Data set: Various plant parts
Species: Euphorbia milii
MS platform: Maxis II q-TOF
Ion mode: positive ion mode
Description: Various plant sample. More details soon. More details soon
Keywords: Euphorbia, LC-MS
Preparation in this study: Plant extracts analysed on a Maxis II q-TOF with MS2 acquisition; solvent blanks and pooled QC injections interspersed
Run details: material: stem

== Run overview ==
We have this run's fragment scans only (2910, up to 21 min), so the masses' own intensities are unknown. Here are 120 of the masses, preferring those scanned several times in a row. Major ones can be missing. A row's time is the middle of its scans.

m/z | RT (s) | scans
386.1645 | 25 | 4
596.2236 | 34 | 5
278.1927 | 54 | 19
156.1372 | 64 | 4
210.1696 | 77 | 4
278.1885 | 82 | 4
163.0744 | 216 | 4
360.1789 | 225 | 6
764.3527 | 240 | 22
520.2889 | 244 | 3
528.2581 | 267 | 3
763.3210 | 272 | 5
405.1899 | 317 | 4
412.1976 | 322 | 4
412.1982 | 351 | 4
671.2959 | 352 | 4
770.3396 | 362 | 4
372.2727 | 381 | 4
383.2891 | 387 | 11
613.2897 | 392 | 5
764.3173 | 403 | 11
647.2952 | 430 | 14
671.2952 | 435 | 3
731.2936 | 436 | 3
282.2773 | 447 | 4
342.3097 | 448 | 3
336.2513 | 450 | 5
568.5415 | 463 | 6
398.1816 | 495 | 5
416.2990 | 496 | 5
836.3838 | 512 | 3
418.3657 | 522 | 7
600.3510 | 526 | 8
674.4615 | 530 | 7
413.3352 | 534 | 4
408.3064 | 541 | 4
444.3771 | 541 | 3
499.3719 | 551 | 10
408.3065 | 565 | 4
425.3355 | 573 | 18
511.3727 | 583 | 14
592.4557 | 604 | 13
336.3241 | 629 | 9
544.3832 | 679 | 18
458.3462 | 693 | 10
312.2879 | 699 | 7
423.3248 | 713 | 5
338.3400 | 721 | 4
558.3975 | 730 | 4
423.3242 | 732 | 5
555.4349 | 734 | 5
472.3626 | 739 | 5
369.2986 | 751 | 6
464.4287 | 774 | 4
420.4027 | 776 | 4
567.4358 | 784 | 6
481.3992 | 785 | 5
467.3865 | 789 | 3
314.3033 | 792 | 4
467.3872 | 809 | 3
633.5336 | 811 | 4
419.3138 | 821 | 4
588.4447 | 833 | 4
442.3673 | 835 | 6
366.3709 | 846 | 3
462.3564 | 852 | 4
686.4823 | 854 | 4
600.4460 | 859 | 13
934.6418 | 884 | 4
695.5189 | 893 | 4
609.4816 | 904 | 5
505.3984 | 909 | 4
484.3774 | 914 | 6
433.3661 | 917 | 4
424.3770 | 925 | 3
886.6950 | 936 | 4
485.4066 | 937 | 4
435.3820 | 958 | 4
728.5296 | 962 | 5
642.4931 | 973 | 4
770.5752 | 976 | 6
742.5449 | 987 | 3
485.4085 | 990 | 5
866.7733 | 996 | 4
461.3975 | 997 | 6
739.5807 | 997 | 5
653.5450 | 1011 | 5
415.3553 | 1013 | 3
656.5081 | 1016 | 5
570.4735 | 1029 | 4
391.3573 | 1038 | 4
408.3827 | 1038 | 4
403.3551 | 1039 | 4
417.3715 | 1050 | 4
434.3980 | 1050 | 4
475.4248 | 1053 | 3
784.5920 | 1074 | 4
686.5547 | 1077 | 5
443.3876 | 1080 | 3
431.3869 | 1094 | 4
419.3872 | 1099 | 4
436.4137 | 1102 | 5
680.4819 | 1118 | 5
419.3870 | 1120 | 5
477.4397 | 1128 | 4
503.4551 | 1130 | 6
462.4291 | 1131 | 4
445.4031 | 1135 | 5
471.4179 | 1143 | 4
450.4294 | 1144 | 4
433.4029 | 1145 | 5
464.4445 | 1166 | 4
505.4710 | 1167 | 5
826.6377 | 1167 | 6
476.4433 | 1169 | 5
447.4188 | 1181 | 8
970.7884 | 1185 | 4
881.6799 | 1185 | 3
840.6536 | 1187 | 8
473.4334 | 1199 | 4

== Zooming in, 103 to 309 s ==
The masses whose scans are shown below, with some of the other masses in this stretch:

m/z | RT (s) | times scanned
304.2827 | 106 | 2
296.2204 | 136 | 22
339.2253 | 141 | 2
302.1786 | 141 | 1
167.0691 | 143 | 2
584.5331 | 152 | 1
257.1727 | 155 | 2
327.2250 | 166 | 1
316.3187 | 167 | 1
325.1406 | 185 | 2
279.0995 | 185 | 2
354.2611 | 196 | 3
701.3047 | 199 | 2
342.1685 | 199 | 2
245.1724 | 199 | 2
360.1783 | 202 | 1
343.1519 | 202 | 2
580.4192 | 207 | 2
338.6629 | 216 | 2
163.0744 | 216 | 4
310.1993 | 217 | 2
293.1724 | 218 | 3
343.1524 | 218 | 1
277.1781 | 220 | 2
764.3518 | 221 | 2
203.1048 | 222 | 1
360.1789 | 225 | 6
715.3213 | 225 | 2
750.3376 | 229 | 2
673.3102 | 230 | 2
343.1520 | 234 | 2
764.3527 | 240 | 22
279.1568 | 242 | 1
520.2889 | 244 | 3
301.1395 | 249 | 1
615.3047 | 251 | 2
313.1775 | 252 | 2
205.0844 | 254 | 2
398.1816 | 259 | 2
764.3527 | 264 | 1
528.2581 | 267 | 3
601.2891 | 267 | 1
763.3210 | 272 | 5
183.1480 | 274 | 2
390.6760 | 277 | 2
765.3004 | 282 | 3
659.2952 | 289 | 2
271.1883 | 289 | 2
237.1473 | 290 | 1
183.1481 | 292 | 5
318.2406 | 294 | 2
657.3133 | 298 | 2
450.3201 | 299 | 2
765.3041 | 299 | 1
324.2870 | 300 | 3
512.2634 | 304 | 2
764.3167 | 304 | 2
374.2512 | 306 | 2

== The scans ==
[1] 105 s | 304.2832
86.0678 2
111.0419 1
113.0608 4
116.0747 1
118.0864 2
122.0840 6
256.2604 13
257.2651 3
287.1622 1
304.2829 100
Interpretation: Ion formula C17H38NO3+; adduct and structure open. This scan alone may not settle the call.
Assigned peaks: 113.0608 C6H9O2+; 118.0864 C5H12NO2+; 256.2604 C16H34NO+ (loss of CH4O2); 304.2829 C17H38NO3+ precursor

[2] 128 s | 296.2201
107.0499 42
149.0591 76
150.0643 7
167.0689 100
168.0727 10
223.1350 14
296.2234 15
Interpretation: Best ion formula, uncertain: C17H30NO3+.
Assigned peaks: 107.0499 C7H7O+; 149.0591 C9H9O2+; 167.0689 C9H11O3+; 223.1350 C13H19O3+ (loss of C4H11N); 296.2234 C17H30NO3+ precursor

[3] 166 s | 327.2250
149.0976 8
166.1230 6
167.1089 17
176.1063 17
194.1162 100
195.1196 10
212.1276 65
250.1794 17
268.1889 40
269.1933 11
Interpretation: Ion C17H31N2O4+, likely [M+NH4]+ of C17H27NO4; structure open.
Assigned peaks: 149.0976 C10H13O+; 166.1230 C10H16NO+; 176.1063 C11H14NO+; 194.1162 C11H16NO2+; 212.1276 C11H18NO3+; 250.1794 C15H24NO2+ (loss of C2H7NO2); 268.1889 C15H26NO3+ (loss of C2H5NO)

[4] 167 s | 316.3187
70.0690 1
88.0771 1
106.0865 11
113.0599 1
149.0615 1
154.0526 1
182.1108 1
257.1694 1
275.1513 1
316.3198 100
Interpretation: Ion formula C19H42NO2+; adduct and structure open.

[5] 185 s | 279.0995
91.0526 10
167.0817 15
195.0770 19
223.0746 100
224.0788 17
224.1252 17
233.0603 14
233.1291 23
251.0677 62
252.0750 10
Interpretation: Probably not a sample metabolite as such: calcium adduct ion, CaC9H21NO6+.

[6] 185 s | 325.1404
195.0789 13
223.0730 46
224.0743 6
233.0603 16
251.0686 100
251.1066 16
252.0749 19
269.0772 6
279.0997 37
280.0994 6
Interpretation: Ion C20H21O4+, likely [M+H]+ of C20H20O4; structure open.
Assigned peaks: 195.0789 C14H11O+; 223.0730 C15H11O2+; 251.0686 C16H11O3+ (loss of C4H10O); 251.1066 C17H15O2+ (loss of C3H6O2); 269.0772 C16H13O4+ (loss of C4H8); 279.0997 C18H15O3+ (loss of C2H6O)

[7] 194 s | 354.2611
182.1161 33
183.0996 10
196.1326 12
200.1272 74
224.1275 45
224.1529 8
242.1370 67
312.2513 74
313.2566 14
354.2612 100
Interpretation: Ion formula C20H36NO4+; adduct and structure open.
Assigned peaks: 182.1161 C10H16NO2+; 183.0996 C10H15O3+; 196.1326 C11H18NO2+; 200.1272 C10H18NO3+; 224.1275 C12H18NO3+; 242.1370 C12H20NO4+; 312.2513 C18H34NO3+ (loss of C2H2O); 354.2612 C20H36NO4+ precursor

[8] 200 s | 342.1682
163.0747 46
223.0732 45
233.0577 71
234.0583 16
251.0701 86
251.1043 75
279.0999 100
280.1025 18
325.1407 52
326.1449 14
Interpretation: Ion C20H24NO4+, likely [M+NH4]+ of C20H20O4; structure open.
Assigned peaks: 163.0747 C10H11O2+; 223.0732 C15H11O2+; 251.1043 C17H15O2+ (loss of C3H9NO2); 279.0999 C18H15O3+; 325.1407 C20H21O4+ (loss of NH3)
Candidates for C20H20O4 [M+NH4]+, with the chance of each: diethyl (E)-2,3-diphenylbut-2-enedioate, CCOC(=O)C(=C(C(=O)OCC)c1ccccc1)c1ccccc1 (0.50); diethyl 9,10-dihydrophenanthrene-4,5-dicarboxylate, CCOC(=O)c1cccc2c1-c1c(cccc1C(=O)OCC)CC2 (0.03); other (0.47)

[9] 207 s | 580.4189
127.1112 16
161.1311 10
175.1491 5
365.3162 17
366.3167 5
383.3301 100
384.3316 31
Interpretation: Ion C33H58NO7+, likely [M+NH4]+ of C33H54O7; structure open.
Assigned peaks: 127.1112 C8H15O+; 161.1311 C12H17+; 175.1491 C13H19+; 383.3301 C27H43O+
Candidates for C33H54O7 [M+NH4]+, with the chance of each: CC(C)C(=O)CCC(C)C1CCC2C3CC=C4CC(OC5OC(CO)C(O)C(O)C5O)CCC4(C)C3CCC12C (in silico) (0.18); other (0.82)

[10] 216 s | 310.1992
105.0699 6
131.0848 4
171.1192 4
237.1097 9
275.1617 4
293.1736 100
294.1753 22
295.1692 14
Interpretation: Ion C17H28NO4+, likely [M+NH4]+ of C17H24O4; structure open.
Assigned peaks: 105.0699 C8H9+; 131.0848 C10H11+; 237.1097 C13H17O4+ (loss of C4H11N); 275.1617 C17H23O3+ (loss of H2O + NH3); 293.1736 C17H25O4+ (loss of NH3)

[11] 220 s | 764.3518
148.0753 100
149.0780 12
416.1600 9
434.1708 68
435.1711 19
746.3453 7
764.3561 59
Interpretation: Ion C44H50N3O9+, likely [M+H]+ of C44H49N3O9; structure open.
Assigned peaks: 148.0753 C9H10NO+; 746.3453 C44H48N3O8+ (loss of H2O); 764.3561 C44H50N3O9+ precursor

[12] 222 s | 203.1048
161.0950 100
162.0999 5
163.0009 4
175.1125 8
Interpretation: Best ion formula, uncertain: C13H15O2+. Another ion of the same compound would help confirm this.
Assigned peaks: 161.0950 C11H13O+ (loss of C2H2O); 175.1125 C12H15O+ (loss of CO)

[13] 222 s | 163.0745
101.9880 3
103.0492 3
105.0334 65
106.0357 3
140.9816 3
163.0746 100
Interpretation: Ion formula C10H11O2+; adduct and structure open. This scan alone may not settle the call.
Assigned peaks: 105.0334 C7H5O+ (loss of C3H6O); 163.0746 C10H11O2+ precursor
Candidates, with the chance of each: Allyl benzoate, C=CCOC(=O)c1ccccc1 as [M+H]+ (0.34); Benzoylacetone, CC(=O)CC(=O)c1ccccc1 as [M+H]+ (0.10); 3-hydroxypropyl benzoate, O=C(OCCCO)c1ccccc1 as [M+H-H2O]+ (0.05); other (0.51)

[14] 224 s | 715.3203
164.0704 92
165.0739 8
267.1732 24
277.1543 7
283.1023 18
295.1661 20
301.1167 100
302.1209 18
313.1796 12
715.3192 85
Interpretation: No confident formula. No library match.

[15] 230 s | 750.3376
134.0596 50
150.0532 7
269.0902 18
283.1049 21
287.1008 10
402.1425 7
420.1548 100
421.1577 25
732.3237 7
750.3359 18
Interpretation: Ranked ion formulas (unconfirmed): C37H52NO15+, score 0.38; C43H48N3O9+, score 0.12. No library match.

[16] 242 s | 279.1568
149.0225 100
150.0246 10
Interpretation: Tentatively Butyl isobutyl phthalate, CCCCOC(=O)c1ccccc1C(=O)OCC(C)C or a related isomer (C16H22O4, [M+H]+). This scan alone may not settle the call.
Assigned peaks: 149.0225 C8H5O3+

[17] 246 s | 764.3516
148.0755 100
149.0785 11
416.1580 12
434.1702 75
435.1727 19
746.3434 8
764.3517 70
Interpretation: Ion C44H50N3O9+, likely [M+H]+ of C44H49N3O9; structure open.
Assigned peaks: 148.0755 C9H10NO+; 416.1580 C24H22N3O4+; 746.3434 C44H48N3O8+ (loss of H2O); 764.3517 C44H50N3O9+ precursor

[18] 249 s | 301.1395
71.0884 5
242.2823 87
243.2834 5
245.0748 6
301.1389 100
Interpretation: Ion formula C16H22NaO4+; adduct and structure open. Another ion of the same compound would help confirm this.

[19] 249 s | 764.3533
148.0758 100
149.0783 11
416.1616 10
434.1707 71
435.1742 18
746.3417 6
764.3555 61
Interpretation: Ion C44H50N3O9+, likely [M+H]+ of C44H49N3O9; structure open.
Assigned peaks: 148.0758 C9H10NO+; 746.3417 C44H48N3O8+ (loss of H2O); 764.3555 C44H50N3O9+ precursor

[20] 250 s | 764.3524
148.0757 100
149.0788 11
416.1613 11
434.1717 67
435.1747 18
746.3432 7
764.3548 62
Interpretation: Ion C44H50N3O9+, likely [M+H]+ of C44H49N3O9; structure open.
Assigned peaks: 148.0757 C9H10NO+; 746.3432 C44H48N3O8+ (loss of H2O); 764.3548 C44H50N3O9+ precursor

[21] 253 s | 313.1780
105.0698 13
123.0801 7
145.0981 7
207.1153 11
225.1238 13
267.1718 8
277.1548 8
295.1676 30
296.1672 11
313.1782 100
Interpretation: Best ion formula, uncertain: C20H25O3+.
Assigned peaks: 105.0698 C8H9+; 123.0801 C8H11O+; 207.1153 C16H15+; 267.1718 C19H23O+ (loss of CH2O2); 295.1676 C20H23O2+ (loss of H2O); 313.1782 C20H25O3+ precursor

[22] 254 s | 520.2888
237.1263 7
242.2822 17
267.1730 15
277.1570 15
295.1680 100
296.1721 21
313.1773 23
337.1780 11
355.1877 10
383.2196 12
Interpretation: Ion C28H42NO8+, likely [M+NH4]+ of C28H38O8; structure open.
Assigned peaks: 237.1263 C17H17O+; 242.2822 C16H36N+; 267.1730 C19H23O+; 277.1570 C20H21O+; 295.1680 C20H23O2+; 313.1773 C20H25O3+; 355.1877 C22H27O4+; 383.2196 C24H31O4+

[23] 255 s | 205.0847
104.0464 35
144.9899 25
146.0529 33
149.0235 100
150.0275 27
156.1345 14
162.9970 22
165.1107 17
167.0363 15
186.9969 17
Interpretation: Precursor loses C4H8 to 149.0235. No confident formula. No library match.

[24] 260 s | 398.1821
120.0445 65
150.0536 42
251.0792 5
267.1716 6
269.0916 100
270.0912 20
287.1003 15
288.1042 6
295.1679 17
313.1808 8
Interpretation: No confident formula. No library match.

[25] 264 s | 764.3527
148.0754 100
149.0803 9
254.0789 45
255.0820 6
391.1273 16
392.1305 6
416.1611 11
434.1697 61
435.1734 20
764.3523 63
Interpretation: Ion C44H50N3O9+, likely [M+H]+ of C44H49N3O9; structure open.
Assigned peaks: 148.0754 C9H10NO+; 391.1273 C22H19N2O5+; 764.3523 C44H50N3O9+ precursor

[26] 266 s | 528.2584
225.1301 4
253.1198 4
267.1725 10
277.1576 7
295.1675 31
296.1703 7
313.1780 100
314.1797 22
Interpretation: Ion C29H38NO8+, likely [M+NH4]+ of C29H34O8; structure open.
Assigned peaks: 253.1198 C17H17O2+; 267.1725 C19H23O+; 277.1576 C20H21O+; 295.1675 C20H23O2+; 313.1780 C20H25O3+

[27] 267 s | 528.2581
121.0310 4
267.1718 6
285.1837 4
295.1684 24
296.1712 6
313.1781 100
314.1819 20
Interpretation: Ion C29H38NO8+, likely [M+NH4]+ of C29H34O8; structure open.
Assigned peaks: 267.1718 C19H23O+; 285.1837 C19H25O2+; 295.1684 C20H23O2+; 313.1781 C20H25O3+

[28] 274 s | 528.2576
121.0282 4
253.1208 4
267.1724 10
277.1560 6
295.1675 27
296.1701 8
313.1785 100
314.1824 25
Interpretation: Ion C29H38NO8+, likely [M+NH4]+ of C29H34O8; structure open.
Assigned peaks: 121.0282 C7H5O2+; 253.1208 C17H17O2+; 267.1724 C19H23O+; 277.1560 C20H21O+; 295.1675 C20H23O2+; 313.1785 C20H25O3+

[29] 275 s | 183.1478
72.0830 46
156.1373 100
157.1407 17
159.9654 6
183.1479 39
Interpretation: Ion C10H19N2O+, likely [M+H]+ of C10H18N2O; structure open. This scan alone may not settle the call.
Assigned peaks: 156.1373 C9H18NO+ (loss of HCN); 183.1479 C10H19N2O+ precursor

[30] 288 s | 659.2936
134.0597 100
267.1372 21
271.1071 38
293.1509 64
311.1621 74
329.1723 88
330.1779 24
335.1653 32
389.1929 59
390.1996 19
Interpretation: Tentatively Milliamine H, CNc1ccccc1C(=O)Nc1ccccc1C(=O)OC1C(C)C2(O)C(C=C(C)C(O)C3(O)C(=O)C(C)=CC32)C2C(C)(C)C12OC(C)=O or a related isomer (C37H42N2O9, [M+H]+).
Assigned peaks: 134.0597 C8H8NO+; 267.1372 C18H19O2+; 271.1071 C15H15N2O3+; 335.1653 C22H23O3+
Candidates for C37H42N2O9 [M+H]+, with the chance of each: Milliamine H, CNc1ccccc1C(=O)Nc1ccccc1C(=O)OC1C(C)C2(O)C(C=C(C)C(O)C3(O)C(=O)C(C)=CC32)C2C(C)(C)C12OC(C)=O (0.10); other (0.90)

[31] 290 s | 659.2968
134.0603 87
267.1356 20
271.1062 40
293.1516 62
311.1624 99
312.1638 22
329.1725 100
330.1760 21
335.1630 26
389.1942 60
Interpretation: Tentatively Milliamine H, CNc1ccccc1C(=O)Nc1ccccc1C(=O)OC1C(C)C2(O)C(C=C(C)C(O)C3(O)C(=O)C(C)=CC32)C2C(C)(C)C12OC(C)=O or a related isomer (C37H42N2O9, [M+H]+).
Assigned peaks: 134.0603 C8H8NO+; 271.1062 C15H15N2O3+
Candidates for C37H42N2O9 [M+H]+, with the chance of each: Milliamine H, CNc1ccccc1C(=O)Nc1ccccc1C(=O)OC1C(C)C2(O)C(C=C(C)C(O)C3(O)C(=O)C(C)=CC32)C2C(C)(C)C12OC(C)=O (0.10); other (0.90)

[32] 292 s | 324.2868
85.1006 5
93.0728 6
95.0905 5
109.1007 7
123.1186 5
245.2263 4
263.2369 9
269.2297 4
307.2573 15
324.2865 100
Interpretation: Best ion formula, uncertain: C20H38NO2+.

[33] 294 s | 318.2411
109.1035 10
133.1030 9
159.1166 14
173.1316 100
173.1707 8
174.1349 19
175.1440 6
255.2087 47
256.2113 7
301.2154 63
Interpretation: Precursor loses NH3 to 301.2154. Ranked ion formulas (unconfirmed): C20H32NO2+, score 0.86. Assuming C20H32NO2+: peaks explained: 301.2154 C20H29O2+, 255.2087 C19H27+, 173.1316 C13H17+, 159.1166 C12H15+. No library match.

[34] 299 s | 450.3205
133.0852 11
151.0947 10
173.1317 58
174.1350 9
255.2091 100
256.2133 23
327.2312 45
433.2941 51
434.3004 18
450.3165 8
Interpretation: Tentatively CC(C)c1ccc2c(c1)CCC1C(C)(C(=O)OCCOCCOCCO)CCCC21C (C26H40O5, [M+NH4]+).
Assigned peaks: 151.0947 C6H15O4+; 173.1317 C13H17+; 255.2091 C19H27+; 433.2941 C26H41O5+ (loss of NH3); 450.3165 C26H44NO5+ precursor
Candidates for C26H40O5 [M+NH4]+, with the chance of each: CC(C)c1ccc2c(c1)CCC1C(C)(C(=O)OCCOCCOCCO)CCCC21C (0.64); other (0.36)

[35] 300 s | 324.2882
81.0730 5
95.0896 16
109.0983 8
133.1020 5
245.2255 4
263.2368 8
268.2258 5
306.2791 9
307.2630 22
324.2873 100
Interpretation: Tentatively the lipid NAE 18:2 (C20H37NO2, [M+H]+).
Assigned peaks: 133.1020 C10H13+; 245.2255 C18H29+; 263.2368 C18H31O+ (loss of C2H7NO); 268.2258 C16H30NO2+ (loss of C4H8); 306.2791 C20H36NO+ (loss of H2O); 307.2630 C20H35O2+ (loss of NH3); 324.2873 C20H38NO2+ precursor

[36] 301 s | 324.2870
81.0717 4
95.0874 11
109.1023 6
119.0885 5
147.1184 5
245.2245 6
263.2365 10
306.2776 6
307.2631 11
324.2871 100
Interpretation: Best ion formula, uncertain: C20H38NO2+.

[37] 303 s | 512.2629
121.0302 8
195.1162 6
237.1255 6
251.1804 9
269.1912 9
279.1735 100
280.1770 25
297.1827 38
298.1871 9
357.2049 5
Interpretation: Best ion formula, uncertain: C29H38NO7+.
Assigned peaks: 195.1162 C15H15+; 237.1255 C17H17O+; 251.1804 C19H23+; 269.1912 C19H25O+; 279.1735 C20H23O+; 297.1827 C20H25O2+; 357.2049 C22H29O4+

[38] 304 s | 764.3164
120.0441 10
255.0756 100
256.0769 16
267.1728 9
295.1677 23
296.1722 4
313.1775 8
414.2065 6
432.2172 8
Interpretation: Best ion formula, uncertain: C43H46N3O10+.
Assigned peaks: 120.0441 C7H6NO+; 255.0756 C14H11N2O3+

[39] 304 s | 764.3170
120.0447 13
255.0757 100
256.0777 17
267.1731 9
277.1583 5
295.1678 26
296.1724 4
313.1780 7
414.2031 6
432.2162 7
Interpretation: Best ion formula, uncertain: C43H46N3O10+.
Assigned peaks: 120.0447 C7H6NO+; 255.0757 C14H11N2O3+; 267.1731 C19H23O+; 277.1583 C20H21O+

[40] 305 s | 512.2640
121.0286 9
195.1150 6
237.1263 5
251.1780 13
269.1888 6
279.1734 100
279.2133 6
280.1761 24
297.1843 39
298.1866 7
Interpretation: Best ion formula, uncertain: C29H38NO7+.
Assigned peaks: 121.0286 C7H5O2+; 195.1150 C15H15+; 237.1263 C17H17O+; 251.1780 C19H23+; 269.1888 C19H25O+; 279.1734 C20H23O+; 297.1843 C20H25O2+

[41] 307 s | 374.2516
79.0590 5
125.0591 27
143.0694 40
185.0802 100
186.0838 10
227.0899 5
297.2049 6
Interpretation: Ion C19H36NO6+, likely [M+NH4]+ of C19H32O6; structure open.
Assigned peaks: 125.0591 C7H9O2+; 143.0694 C7H11O3+; 185.0802 C9H13O4+; 297.2049 C17H29O4+ (loss of C2H7NO2)

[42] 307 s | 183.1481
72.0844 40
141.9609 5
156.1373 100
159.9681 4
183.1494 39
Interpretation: Ion C10H19N2O+, likely [M+H]+ of C10H18N2O; structure open. This scan alone may not settle the call.
Assigned peaks: 156.1373 C9H18NO+ (loss of HCN); 183.1494 C10H19N2O+ precursor
Candidates, with the chance of each: N-(1-cyano-2-methylpropyl)-3-methylbutanamide, CC(C)CC(=O)NC(C#N)C(C)C as [M+H]+ (0.07); Valrocemide, CCCC(CCC)C(=O)NCC(N)=O as [M+H-H2O]+ (0.04); N-(1-cyano-2-methylpropyl)-2,2-dimethylpropanamide, CC(C)C(C#N)NC(=O)C(C)(C)C as [M+H]+ (0.03); other (0.86)

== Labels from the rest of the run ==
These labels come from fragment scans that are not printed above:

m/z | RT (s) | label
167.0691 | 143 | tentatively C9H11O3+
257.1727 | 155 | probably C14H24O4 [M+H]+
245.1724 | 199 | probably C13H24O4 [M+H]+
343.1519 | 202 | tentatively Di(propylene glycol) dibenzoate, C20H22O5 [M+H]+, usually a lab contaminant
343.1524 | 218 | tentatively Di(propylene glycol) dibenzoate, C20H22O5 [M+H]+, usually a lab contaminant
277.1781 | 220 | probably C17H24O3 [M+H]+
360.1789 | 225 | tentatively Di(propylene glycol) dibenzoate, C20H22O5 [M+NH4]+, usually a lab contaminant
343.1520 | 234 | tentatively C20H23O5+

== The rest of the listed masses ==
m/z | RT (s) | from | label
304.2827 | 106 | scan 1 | probably C17H38NO3+
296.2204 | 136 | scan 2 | tentatively C17H30NO3+
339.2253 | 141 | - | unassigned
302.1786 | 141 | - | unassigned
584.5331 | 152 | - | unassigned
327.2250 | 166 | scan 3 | probably C17H27NO4 [M+NH4]+
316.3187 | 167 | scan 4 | C19H42NO2+
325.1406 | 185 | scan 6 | probably C20H20O4 [M+H]+
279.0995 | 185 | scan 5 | probably a calcium adduct ion
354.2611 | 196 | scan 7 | C20H36NO4+
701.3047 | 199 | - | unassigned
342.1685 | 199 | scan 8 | probably C20H20O4 [M+NH4]+
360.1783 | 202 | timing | probably [M+NH4]+ of the molecule that gives 343.1519 (tentatively Di(propylene glycol) dibenzoate), usually a lab contaminant
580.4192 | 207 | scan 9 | probably C33H54O7 [M+NH4]+
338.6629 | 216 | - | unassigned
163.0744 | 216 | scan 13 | probably C10H11O2+
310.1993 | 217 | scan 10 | probably C17H24O4 [M+NH4]+
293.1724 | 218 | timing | probably [M+H]+ of the molecule that gives 310.1993 (C17H24O4)
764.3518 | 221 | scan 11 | probably C44H49N3O9 [M+H]+
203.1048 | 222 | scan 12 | tentatively C13H15O2+
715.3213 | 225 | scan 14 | unassigned
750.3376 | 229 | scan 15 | unassigned
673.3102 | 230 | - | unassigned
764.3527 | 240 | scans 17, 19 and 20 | probably C44H49N3O9 [M+H]+
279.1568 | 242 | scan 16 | tentatively Butyl isobutyl phthalate or an isomer, C16H22O4 [M+H]+, usually a lab contaminant
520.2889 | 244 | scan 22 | probably C28H38O8 [M+NH4]+
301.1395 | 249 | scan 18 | probably C16H22NaO4+
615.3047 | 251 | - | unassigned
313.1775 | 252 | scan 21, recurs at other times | tentatively C20H25O3+ (perhaps background, or a peak's tail)
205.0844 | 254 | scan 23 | unassigned
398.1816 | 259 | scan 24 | unassigned
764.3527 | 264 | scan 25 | probably C44H49N3O9 [M+H]+
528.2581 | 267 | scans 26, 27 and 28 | probably C29H34O8 [M+NH4]+
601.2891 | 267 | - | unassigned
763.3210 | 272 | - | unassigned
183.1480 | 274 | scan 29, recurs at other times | probably C10H18N2O [M+H]+ (perhaps background, or a peak's tail)
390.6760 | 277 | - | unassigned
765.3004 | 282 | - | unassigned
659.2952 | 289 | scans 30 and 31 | tentatively Milliamine H or an isomer, C37H42N2O9 [M+H]+
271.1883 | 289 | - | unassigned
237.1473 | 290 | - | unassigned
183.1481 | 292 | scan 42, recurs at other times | probably C10H18N2O [M+H]+ (perhaps background, or a peak's tail)
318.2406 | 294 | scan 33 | unassigned
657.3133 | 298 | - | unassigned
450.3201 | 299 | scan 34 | tentatively CC(C)c1ccc2c(c1)CCC1C(C)(C(=O)OCCOCCOCCO)CCCC21C, C26H40O5 [M+NH4]+, usually a lab contaminant
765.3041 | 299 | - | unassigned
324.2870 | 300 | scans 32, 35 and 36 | tentatively NAE 18:2, C20H37NO2 [M+H]+
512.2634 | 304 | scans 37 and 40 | tentatively C29H38NO7+
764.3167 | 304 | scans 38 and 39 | tentatively C43H46N3O10+
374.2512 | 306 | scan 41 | probably C19H32O6 [M+NH4]+

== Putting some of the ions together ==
- At 202 s, 2 masses probably come from one molecule, tentatively Di(propylene glycol) dibenzoate (C20H22O5), usually a lab contaminant: 343.1519 [M+H]+ and 360.1783 [M+NH4]+.
- At 217 s, 2 masses probably come from one molecule, C17H24O4: 310.1993 [M+NH4]+ and 293.1724 [M+H]+.